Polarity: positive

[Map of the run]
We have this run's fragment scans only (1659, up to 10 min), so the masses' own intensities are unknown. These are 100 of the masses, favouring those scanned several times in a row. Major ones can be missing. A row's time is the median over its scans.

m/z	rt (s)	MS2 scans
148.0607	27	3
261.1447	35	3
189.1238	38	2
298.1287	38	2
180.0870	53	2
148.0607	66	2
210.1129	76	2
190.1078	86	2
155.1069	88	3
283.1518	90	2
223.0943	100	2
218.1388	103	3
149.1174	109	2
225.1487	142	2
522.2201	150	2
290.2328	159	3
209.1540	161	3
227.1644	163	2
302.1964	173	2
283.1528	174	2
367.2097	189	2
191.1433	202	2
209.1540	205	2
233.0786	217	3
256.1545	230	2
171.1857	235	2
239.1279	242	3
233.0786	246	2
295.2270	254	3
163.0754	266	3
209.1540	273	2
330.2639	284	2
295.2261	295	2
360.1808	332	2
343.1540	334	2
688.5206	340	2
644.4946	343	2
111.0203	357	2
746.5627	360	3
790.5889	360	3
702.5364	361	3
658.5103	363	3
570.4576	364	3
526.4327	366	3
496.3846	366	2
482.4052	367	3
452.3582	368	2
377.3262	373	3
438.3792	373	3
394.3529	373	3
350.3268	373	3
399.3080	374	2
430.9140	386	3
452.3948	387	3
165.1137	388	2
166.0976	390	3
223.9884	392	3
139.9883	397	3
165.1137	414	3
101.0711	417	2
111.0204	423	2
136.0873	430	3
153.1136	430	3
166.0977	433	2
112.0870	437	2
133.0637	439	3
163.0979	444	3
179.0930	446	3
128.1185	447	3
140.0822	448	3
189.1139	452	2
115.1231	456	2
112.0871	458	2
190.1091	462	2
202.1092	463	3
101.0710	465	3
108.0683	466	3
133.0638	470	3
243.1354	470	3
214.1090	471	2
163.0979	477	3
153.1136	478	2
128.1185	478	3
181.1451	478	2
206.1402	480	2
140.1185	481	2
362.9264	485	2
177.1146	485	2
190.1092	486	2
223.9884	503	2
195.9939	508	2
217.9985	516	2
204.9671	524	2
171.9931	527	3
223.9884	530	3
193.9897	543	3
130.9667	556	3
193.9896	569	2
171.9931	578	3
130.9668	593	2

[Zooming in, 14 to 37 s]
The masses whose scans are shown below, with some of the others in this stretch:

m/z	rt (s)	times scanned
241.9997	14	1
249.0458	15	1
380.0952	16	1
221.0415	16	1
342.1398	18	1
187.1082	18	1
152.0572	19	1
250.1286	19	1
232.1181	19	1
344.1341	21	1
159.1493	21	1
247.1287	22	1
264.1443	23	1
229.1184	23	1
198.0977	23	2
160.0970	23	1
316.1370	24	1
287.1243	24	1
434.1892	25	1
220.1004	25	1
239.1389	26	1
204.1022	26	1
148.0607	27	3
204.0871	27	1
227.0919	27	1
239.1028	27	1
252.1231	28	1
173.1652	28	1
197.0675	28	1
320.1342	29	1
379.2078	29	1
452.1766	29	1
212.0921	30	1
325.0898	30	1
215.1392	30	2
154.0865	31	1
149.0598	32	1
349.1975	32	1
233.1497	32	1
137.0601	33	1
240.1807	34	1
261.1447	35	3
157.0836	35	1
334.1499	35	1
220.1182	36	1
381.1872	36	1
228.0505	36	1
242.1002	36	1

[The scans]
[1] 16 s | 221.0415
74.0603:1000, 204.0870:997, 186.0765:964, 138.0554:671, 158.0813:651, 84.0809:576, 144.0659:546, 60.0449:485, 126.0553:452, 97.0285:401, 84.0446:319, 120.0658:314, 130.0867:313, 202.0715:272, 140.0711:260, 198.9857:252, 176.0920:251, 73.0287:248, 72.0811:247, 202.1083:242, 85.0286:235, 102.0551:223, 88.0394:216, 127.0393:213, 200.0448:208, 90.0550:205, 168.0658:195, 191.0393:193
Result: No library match. No formula scored well. By mass alone: 127.0393 C6H7O3+, 97.0285 C5H5O2+, 90.0550 C3H8NO2+, 88.0394 C3H6NO2+, 85.0286 C4H5O2+, 73.0287 C3H5O2+, 60.0449 C2H6NO+.

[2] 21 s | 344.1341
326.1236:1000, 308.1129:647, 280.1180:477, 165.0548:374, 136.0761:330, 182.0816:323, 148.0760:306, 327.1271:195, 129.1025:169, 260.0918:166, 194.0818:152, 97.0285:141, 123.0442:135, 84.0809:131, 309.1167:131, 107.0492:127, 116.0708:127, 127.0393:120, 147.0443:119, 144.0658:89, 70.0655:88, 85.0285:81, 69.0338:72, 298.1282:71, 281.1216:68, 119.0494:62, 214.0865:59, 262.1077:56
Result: C15H22NO8+; most likely C15H21NO8 as [M+H]+. No structure assigned. Estimated probability 0.96.
Candidates for C15H21NO8 [M+H]+, with the chance of each:
- N-(1-deoxy-fructopyranos-1-yl)-tyrosine betaine, O=C(O)C(Cc1ccc(O)cc1)NCC1(O)OCC(O)C(O)C1O, p=0.18
- N-Fructosyl tyrosine, O=C(O)C(Cc1ccc(O)cc1)NCC1(O)OC(CO)C(O)C1O, p=0.17
- O=C(O)C(Cc1ccc(O)cc1)NCC(=O)C(O)C(O)C(O)CO, p=0.03
- not listed, p=0.62
Assigned peaks:
- 326.1236 = C15H20NO7+ loss of H2O
- 308.1129 = C15H18NO6+ loss of 2 H2O
- 298.1282 = C14H20NO6+ loss of CH2O2
- 280.1180 = C14H18NO5+ loss of CH2O2 + H2O
- 262.1077 = C14H16NO4+
- 260.0918 = C14H14NO4+
- 214.0865 = C13H12NO2+
- 194.0818 = C10H12NO3+ loss of C5H10O5
- 182.0816 = C9H12NO3+ loss of C6H10O5
- 165.0548 = C9H9O3+ loss of C6H13NO5
- 148.0760 = C9H10NO+ loss of C6H12O7
- 147.0443 = C9H7O2+ loss of C6H15NO6
- 144.0658 = C6H10NO3+
- 136.0761 = C8H10NO+
- 127.0393 = C6H7O3+
- 123.0442 = C7H7O2+
- 119.0494 = C8H7O+
- 116.0708 = C5H10NO2+
- 107.0492 = C7H7O+
- 97.0285 = C5H5O2+
- 85.0285 = C4H5O2+
- 84.0809 = C5H10N+
- 70.0655 = C4H8N+
- 69.0338 = C4H5O+

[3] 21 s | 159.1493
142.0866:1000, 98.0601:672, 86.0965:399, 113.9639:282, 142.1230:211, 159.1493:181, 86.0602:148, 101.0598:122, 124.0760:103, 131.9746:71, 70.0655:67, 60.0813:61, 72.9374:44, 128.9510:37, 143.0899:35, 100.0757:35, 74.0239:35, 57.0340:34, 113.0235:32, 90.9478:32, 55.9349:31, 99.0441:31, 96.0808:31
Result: C8H19N2O+; most likely C8H18N2O as [M+H]+. No structure assigned. Much of the strong signal is not assigned to this ion.

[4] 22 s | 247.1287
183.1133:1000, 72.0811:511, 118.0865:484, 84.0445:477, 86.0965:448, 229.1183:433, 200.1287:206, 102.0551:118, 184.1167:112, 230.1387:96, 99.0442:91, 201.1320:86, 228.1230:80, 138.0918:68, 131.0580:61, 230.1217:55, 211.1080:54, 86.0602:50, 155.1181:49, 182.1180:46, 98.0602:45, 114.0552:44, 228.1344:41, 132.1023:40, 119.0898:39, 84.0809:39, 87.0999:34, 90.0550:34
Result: Tentatively H-glu-val-oh, CC(C)C(NC(=O)C(N)CCC(=O)O)C(=O)O or a related isomer (C10H18N2O5, [M+H]+). Estimated probability 0.62. Likely class: Carboxylic acids and derivatives.
Assigned peaks:
- 229.1183 = C10H17N2O4+ loss of H2O
- 211.1080 = C10H15N2O3+ loss of 2 H2O
- 183.1133 = C9H15N2O2+ loss of CH2O2 + H2O
- 155.1181 = C8H15N2O+ loss of C2H4O4
- 138.0918 = C8H12NO+ loss of C2H7NO4
- 132.1023 = C6H14NO2+ loss of C4H5NO3
- 118.0865 = C5H12NO2+ loss of C5H7NO3
- 114.0552 = C5H8NO2+ loss of C5H11NO3
- 102.0551 = C4H8NO2+ loss of C6H11NO3
- 99.0442 = C5H7O2+ loss of C5H12N2O3
- 98.0602 = C5H8NO+ loss of C5H11NO4
- 86.0965 = C5H12N+ loss of C5H7NO5
- 86.0602 = C4H8NO+ loss of C6H11NO4
- 84.0445 = C4H6NO+ loss of C6H13NO4
- 72.0811 = C4H10N+ loss of C6H9NO5

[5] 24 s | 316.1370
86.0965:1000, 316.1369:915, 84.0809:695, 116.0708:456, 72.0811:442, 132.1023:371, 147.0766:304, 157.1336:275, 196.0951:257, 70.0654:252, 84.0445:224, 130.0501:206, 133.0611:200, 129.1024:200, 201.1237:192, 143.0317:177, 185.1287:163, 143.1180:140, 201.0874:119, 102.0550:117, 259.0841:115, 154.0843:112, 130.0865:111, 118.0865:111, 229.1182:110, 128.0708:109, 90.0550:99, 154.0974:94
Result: C12H23NNaO7+; most likely C12H23NO7 as [M+Na]+. No structure assigned. Another ion of the same compound would help confirm this. Estimated probability 0.90.
Assigned peaks:
- 316.1369 = C12H23NNaO7+ (precursor)
- 196.0951 = C8H15NNaO3+ loss of C4H8O4
- 154.0843 = C6H13NNaO2+ loss of C6H10O5
- 143.0317 = C4H8NaO4+ loss of C8H15NO3
- 132.1023 = C6H14NO2+ loss of C6H9NaO5
- 130.0865 = C6H12NO2+ loss of C6H11NaO5
- 130.0501 = C5H8NO3+ loss of C7H15NaO4
- 128.0708 = C6H10NO2+ loss of C6H13NaO5
- 118.0865 = C5H12NO2+ loss of C7H11NaO5
- 116.0708 = C5H10NO2+
- 102.0550 = C4H8NO2+
- 90.0550 = C3H8NO2+
- 86.0965 = C5H12N+
- 84.0809 = C5H10N+
- 84.0445 = C4H6NO+
- 72.0811 = C4H10N+
- 70.0654 = C4H8N+

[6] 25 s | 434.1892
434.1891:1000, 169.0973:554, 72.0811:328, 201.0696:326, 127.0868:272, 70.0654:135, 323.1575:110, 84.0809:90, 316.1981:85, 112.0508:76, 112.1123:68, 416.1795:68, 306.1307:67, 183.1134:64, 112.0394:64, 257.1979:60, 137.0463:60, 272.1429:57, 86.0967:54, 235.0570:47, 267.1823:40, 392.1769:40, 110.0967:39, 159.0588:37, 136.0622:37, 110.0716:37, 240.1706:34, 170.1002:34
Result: C17H32N5O4S2+; most likely C17H31N5O4S2 as [M+H]+. No structure assigned. Estimated probability 0.84. Likely class: Carboxylic acids and derivatives.
Assigned peaks:
- 434.1891 = C17H32N5O4S2+ (precursor)
- 416.1795 = C17H30N5O3S2+ loss of H2O
- 323.1575 = C12H27N4O2S2+ loss of C5H5NO2
- 316.1981 = C13H26N5O4+ loss of C4H6S2
- 306.1307 = C12H24N3O2S2+ loss of C5H8N2O2
- 272.1429 = C12H22N3O2S+ loss of C5H10N2O2S
- 267.1823 = C13H23N4O2+ loss of C4H9NO2S2
- 257.1979 = C12H25N4O2+ loss of C5H7NO2S2
- 240.1706 = C12H22N3O2+ loss of C5H10N2O2S2
- 183.1134 = C9H15N2O2+
- 169.0973 = C8H13N2O2+
- 159.0588 = C6H11N2OS+
- 136.0622 = C5H6N5+
- 127.0868 = C6H11N2O+
- 112.1123 = C7H14N+
- 112.0508 = C4H6N3O+
- 112.0394 = C5H6NO2+
- 110.0967 = C7H12N+
- 110.0716 = C5H8N3+
- 86.0967 = C5H12N+
- 84.0809 = C5H10N+
- 72.0811 = C4H10N+
- 70.0654 = C4H8N+

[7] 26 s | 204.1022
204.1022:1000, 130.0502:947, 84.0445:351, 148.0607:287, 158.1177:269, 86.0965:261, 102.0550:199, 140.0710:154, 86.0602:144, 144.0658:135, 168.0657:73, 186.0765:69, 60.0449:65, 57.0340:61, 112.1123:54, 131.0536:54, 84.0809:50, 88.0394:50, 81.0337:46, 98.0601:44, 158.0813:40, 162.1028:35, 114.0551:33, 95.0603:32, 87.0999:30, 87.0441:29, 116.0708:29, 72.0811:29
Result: Best ion formula, uncertain: C12H14NO2+. This scan alone may not settle the call.

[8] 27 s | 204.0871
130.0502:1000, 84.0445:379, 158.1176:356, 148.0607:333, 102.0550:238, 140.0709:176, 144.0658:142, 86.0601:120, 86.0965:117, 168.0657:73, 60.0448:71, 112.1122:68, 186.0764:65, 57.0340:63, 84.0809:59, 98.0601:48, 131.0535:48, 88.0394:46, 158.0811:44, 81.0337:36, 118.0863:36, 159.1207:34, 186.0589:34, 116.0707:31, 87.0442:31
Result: Tentatively 2-(propanoylamino)pentanedioic acid, CCC(=O)NC(CCC(=O)O)C(=O)O or a related isomer (C8H13NO5, [M+H]+). Estimated probability 0.59. Likely class: Carboxylic acids and derivatives.
Candidates for C8H13NO5 [M+H]+, with the chance of each:
- 2-(propanoylamino)pentanedioic acid, CCC(=O)NC(CCC(=O)O)C(=O)O, p=0.42
- not listed, p=0.58
Assigned peaks:
- 186.0764 = C8H12NO4+ loss of H2O
- 168.0657 = C8H10NO3+ loss of 2 H2O
- 158.0811 = C7H12NO3+ loss of CH2O2
- 148.0607 = C5H10NO4+ loss of C3H4O
- 144.0658 = C6H10NO3+ loss of C2H4O2
- 140.0709 = C7H10NO2+ loss of CH2O2 + H2O
- 130.0502 = C5H8NO3+ loss of C3H6O2
- 102.0550 = C4H8NO2+ loss of C4H6O3
- 98.0601 = C5H8NO+ loss of C3H6O4
- 88.0394 = C3H6NO2+ loss of C5H8O3
- 86.0965 = C5H12N+ loss of C3H2O5
- 86.0601 = C4H8NO+ loss of C4H6O4
- 84.0809 = C5H10N+ loss of C3H4O5
- 84.0445 = C4H6NO+ loss of C4H8O4
- 60.0448 = C2H6NO+ loss of C6H8O4
- 57.0340 = C3H5O+ loss of C5H9NO4

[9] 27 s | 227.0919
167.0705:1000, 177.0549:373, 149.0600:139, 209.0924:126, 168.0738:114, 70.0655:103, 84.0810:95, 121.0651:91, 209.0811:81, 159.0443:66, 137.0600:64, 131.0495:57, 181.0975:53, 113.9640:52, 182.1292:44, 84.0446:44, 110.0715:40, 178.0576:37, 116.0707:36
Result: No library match. No formula scored well. Neutral losses: C2H4O2 to 167.0705. By mass alone: 137.0600 C8H9O2+, 121.0651 C8H9O+, 84.0810 C5H10N+, 70.0655 C4H8N+.

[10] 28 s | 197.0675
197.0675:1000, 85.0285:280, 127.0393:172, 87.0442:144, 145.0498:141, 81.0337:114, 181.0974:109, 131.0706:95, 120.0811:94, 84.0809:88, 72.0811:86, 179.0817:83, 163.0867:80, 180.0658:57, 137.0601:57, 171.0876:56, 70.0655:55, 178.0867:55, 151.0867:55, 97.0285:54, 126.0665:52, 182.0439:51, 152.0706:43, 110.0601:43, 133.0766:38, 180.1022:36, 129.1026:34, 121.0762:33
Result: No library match. No formula scored well. By mass alone: 152.0706 C8H10NO2+, 145.0498 C6H9O4+, 137.0601 C8H9O2+, 133.0766 C8H9N2+, 131.0706 C6H11O3+, 129.1026 C6H13N2O+, 127.0393 C6H7O3+, 126.0665 C5H8N3O+, 121.0762 C7H9N2+, 120.0811 C8H10N+, 87.0442 C4H7O2+, 84.0809 C5H10N+, 81.0337 C5H5O+, 72.0811 C4H10N+, 70.0655 C4H8N+.

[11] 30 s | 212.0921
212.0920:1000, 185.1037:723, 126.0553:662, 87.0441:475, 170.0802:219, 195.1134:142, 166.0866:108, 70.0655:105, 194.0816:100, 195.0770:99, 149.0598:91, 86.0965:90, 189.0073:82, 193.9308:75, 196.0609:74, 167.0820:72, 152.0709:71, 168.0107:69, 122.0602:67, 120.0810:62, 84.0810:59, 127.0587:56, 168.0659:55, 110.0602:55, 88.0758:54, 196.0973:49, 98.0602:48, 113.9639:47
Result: Best ion formula, uncertain: C10H14NO4+. Estimated probability 0.81.
Assigned peaks:
- 212.0920 = C10H14NO4+ (precursor)
- 196.0609 = C9H10NO4+ loss of CH4
- 194.0816 = C10H12NO3+ loss of H2O
- 168.0659 = C8H10NO3+ loss of C2H4O
- 166.0866 = C9H12NO2+ loss of CH2O2
- 152.0709 = C8H10NO2+ loss of C2H4O2
- 149.0598 = C9H9O2+ loss of CH5NO2
- 126.0553 = C6H8NO2+ loss of C4H6O2
- 122.0602 = C7H8NO+ loss of C3H6O3
- 120.0810 = C8H10N+ loss of C2H4O4
- 110.0602 = C6H8NO+ loss of C4H6O3
- 98.0602 = C5H8NO+ loss of C5H6O3
- 88.0758 = C4H10NO+ loss of C6H4O3
- 87.0441 = C4H7O2+ loss of C6H7NO2
- 84.0810 = C5H10N+ loss of C5H4O4
- 70.0655 = C4H8N+ loss of C6H6O4

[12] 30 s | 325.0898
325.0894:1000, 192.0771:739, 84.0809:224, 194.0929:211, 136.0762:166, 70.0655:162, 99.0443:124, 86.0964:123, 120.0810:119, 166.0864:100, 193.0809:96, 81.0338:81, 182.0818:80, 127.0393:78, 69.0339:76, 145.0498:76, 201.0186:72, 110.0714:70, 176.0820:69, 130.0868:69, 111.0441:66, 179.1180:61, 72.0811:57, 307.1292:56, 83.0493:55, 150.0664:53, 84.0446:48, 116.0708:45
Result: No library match. No formula scored well. By mass alone: 145.0498 C6H9O4+, 136.0762 C8H10NO+, 130.0868 C6H12NO2+, 127.0393 C6H7O3+, 120.0810 C8H10N+, 116.0708 C5H10NO2+, 111.0441 C6H7O2+, 110.0714 C5H8N3+, 99.0443 C5H7O2+, 86.0964 C5H12N+, 84.0809 C5H10N+, 84.0446 C4H6NO+, 83.0493 C5H7O+, 81.0338 C5H5O+, 72.0811 C4H10N+, 70.0655 C4H8N+, 69.0339 C4H5O+.

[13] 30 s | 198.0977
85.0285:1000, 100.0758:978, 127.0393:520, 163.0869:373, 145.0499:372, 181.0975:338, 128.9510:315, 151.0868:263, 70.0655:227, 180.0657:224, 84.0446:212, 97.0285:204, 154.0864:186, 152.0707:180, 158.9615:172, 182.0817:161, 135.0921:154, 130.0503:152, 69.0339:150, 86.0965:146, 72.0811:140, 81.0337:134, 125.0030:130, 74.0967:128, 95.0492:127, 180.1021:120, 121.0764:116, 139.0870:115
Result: Best ion formula, uncertain: C6H16NO6+. Estimated probability 0.66.
Assigned peaks:
- 145.0499 = C6H9O4+ loss of 2 H2O + NH3
- 130.0503 = C5H8NO3+
- 127.0393 = C6H7O3+
- 100.0758 = C5H10NO+
- 97.0285 = C5H5O2+
- 86.0965 = C5H12N+ loss of CH4O6
- 85.0285 = C4H5O2+
- 84.0446 = C4H6NO+
- 81.0337 = C5H5O+
- 74.0967 = C4H12N+ loss of C2H4O6
- 72.0811 = C4H10N+ loss of C2H6O6
- 70.0655 = C4H8N+
- 69.0339 = C4H5O+

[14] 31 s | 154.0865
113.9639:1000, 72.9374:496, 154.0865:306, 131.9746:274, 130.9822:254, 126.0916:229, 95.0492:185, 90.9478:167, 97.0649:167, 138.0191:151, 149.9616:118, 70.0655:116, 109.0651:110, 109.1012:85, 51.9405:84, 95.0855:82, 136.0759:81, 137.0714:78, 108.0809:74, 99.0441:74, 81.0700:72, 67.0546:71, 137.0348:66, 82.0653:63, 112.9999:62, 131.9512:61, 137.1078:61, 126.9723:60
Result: Best ion formula, uncertain: C8H12NO2+. This scan alone may not settle the call. Much of the strong signal is not assigned to this ion.

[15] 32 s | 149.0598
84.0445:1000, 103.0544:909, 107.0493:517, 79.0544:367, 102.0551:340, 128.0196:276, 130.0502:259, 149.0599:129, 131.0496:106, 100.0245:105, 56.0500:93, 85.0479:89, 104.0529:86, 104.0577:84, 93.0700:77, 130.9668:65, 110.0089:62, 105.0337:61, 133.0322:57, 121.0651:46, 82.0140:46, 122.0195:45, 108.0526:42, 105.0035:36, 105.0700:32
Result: Composition C9H9O2+; not identified further. Possibly formed in the source.

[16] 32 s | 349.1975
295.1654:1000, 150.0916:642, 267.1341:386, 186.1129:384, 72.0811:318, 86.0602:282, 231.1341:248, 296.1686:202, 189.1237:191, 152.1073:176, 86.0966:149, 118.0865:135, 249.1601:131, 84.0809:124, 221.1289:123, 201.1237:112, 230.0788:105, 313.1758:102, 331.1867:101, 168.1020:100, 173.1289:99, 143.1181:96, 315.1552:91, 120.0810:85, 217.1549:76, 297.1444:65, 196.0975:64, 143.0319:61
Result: C15H29N2O7+; most likely C15H28N2O7 as [M+H]+. No structure assigned. Estimated probability 0.89. Likely class: Carboxylic acids and derivatives.
Assigned peaks:
- 331.1867 = C15H27N2O6+ loss of H2O
- 315.1552 = C14H23N2O6+
- 313.1758 = C15H25N2O5+ loss of 2 H2O
- 297.1444 = C14H21N2O5+
- 295.1654 = C15H23N2O4+ loss of 3 H2O
- 267.1341 = C13H19N2O4+
- 249.1601 = C14H21N2O2+
- 231.1341 = C10H19N2O4+ loss of C5H10O3
- 230.0788 = C10H14O6+•
- 221.1289 = C12H17N2O2+
- 217.1549 = C10H21N2O3+ loss of C5H8O4
- 201.1237 = C9H17N2O3+ loss of C6H12O4
- 189.1237 = C8H17N2O3+ loss of C7H12O4
- 186.1129 = C9H16NO3+ loss of C6H13NO4
- 173.1289 = C8H17N2O2+ loss of C7H12O5
- 168.1020 = C9H14NO2+ loss of C6H15NO5
- 152.1073 = C9H14NO+ loss of C6H15NO6
- 150.0916 = C9H12NO+
- 143.1181 = C7H15N2O+
- 120.0810 = C8H10N+
- 118.0865 = C5H12NO2+
- 86.0966 = C5H12N+
- 86.0602 = C4H8NO+
- 84.0809 = C5H10N+
- 72.0811 = C4H10N+

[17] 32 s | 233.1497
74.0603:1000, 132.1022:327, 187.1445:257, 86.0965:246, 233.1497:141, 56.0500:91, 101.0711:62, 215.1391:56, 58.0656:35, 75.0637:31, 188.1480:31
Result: C10H21N2O4+; most likely C10H20N2O4 as [M+H]+. No structure assigned. Estimated probability 0.99. Likely class: Carboxylic acids and derivatives.
Assigned peaks:
- 233.1497 = C10H21N2O4+ (precursor)
- 215.1391 = C10H19N2O3+ loss of H2O
- 187.1445 = C9H19N2O2+ loss of CH2O2
- 132.1022 = C6H14NO2+ loss of C4H7NO2
- 101.0711 = C4H9N2O+ loss of C6H12O3
- 86.0965 = C5H12N+ loss of C5H9NO4
- 74.0603 = C3H8NO+ loss of C7H13NO3
- 56.0500 = C3H6N+ loss of C7H15NO4

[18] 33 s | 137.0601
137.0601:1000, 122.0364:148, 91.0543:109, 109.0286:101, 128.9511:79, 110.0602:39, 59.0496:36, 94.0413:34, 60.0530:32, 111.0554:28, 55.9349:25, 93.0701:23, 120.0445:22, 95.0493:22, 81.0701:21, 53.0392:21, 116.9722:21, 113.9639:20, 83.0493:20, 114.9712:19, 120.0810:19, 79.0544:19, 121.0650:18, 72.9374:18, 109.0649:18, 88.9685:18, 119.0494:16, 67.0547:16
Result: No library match. No formula scored well. Neutral losses: C2H4 to 109.0286, C2H2O to 95.0493, CO2 to 93.0701, CH2O2 to 91.0543. By mass alone: 121.0650 C8H9O+, 109.0649 C7H9O+, 109.0286 C6H5O2+, 95.0493 C6H7O+, 93.0701 C7H9+, 91.0543 C7H7+, 83.0493 C5H7O+, 81.0701 C6H9+, 79.0544 C6H7+, 67.0547 C5H7+, 59.0496 C3H7O+, 53.0392 C4H5+.

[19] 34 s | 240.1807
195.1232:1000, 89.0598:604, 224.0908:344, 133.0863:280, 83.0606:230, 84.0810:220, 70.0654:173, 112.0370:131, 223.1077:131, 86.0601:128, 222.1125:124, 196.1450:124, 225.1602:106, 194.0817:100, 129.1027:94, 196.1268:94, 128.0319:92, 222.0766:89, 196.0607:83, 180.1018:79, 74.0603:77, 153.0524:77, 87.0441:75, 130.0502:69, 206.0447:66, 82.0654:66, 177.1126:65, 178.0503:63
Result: Composition C10H26NO5+; not identified further. Estimated probability 0.97. Likely class: Organooxygen compounds. This scan alone may not settle the call.
Assigned peaks:
- 195.1232 = C8H19O5+ loss of C2H7N
- 177.1126 = C8H17O4+
- 89.0598 = C4H9O2+
- 87.0441 = C4H7O2+

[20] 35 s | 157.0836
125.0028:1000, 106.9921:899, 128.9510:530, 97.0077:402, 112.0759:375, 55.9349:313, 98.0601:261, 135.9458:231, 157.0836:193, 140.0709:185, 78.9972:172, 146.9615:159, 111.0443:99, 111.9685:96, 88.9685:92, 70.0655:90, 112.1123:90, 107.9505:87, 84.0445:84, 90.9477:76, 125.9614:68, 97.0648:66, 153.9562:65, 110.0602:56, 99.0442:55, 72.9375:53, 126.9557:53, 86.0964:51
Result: Best ion formula, uncertain: C6H14NaO3+. This scan alone may not settle the call. Much of the strong signal is not assigned to this ion.

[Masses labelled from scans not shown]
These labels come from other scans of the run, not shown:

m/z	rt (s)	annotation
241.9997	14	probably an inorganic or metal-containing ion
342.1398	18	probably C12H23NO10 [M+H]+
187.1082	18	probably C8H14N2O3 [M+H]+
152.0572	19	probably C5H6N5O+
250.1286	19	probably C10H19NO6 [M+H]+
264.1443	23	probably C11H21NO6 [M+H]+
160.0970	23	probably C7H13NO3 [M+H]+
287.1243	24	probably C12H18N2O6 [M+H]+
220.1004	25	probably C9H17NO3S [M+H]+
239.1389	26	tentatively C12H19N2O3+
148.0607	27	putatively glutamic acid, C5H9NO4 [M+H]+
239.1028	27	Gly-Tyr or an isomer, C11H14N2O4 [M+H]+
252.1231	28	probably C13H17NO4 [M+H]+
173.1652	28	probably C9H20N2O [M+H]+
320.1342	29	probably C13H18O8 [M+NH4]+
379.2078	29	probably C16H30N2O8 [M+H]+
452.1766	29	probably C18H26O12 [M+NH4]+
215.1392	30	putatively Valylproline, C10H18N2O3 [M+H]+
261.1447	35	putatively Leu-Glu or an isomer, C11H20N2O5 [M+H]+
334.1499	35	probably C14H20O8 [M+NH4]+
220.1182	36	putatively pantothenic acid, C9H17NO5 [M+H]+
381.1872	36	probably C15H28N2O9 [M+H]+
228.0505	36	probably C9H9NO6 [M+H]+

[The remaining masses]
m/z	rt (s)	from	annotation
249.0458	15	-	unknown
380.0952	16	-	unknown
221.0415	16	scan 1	unknown
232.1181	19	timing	probably [M+H-H2O]+ of the molecule that gives 250.1286 (C10H19NO6)
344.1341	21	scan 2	probably C15H21NO8 [M+H]+
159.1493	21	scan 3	probably C8H18N2O [M+H]+ (the spectrum may be mixed)
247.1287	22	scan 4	tentatively H-glu-val-oh or an isomer, C10H18N2O5 [M+H]+
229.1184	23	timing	probably [M+H-H2O]+ of the molecule that gives 247.1287 (tentatively H-glu-val-oh or an isomer)
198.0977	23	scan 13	tentatively C6H16NO6+
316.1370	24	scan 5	probably C12H23NO7 [M+Na]+
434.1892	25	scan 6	probably C17H31N5O4S2 [M+H]+
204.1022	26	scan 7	tentatively C12H14NO2+
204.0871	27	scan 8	tentatively 2-(propanoylamino)pentanedioic acid or an isomer, C8H13NO5 [M+H]+
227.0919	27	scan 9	unknown
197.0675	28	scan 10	unknown
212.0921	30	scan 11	tentatively C10H14NO4+
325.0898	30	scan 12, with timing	probably [M+Na]+ of the molecule that gives 320.1342 (C13H18O8)
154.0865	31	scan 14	tentatively C8H12NO2+ (the spectrum may be mixed)
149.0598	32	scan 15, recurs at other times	probably C9H9O2+ (perhaps background, or a peak's tail)
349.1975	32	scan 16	probably C15H28N2O7 [M+H]+
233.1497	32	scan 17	probably C10H20N2O4 [M+H]+
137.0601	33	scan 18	unknown
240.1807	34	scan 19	probably C10H26NO5+
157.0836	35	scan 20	tentatively C6H14NaO3+ (the spectrum may be mixed)
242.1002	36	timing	probably [M+Na]+ of the molecule that gives 220.1182 (putatively pantothenic acid)

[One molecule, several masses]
- At 19 s, 2 masses probably come from one molecule, C10H19NO6: 250.1286 [M+H]+ and 232.1181 [M+H-H2O]+.
- At 22 s, 2 masses probably come from one molecule, tentatively H-glu-val-oh or an isomer (C10H18N2O5): 247.1287 [M+H]+ and 229.1184 [M+H-H2O]+.
- At 29 s, 2 masses probably come from one molecule, C13H18O8: 320.1342 [M+NH4]+ and 325.0898 [M+Na]+.
- At 36 s, 2 masses probably come from one molecule, putatively pantothenic acid (C9H17NO5): 220.1182 [M+H]+ and 242.1002 [M+Na]+.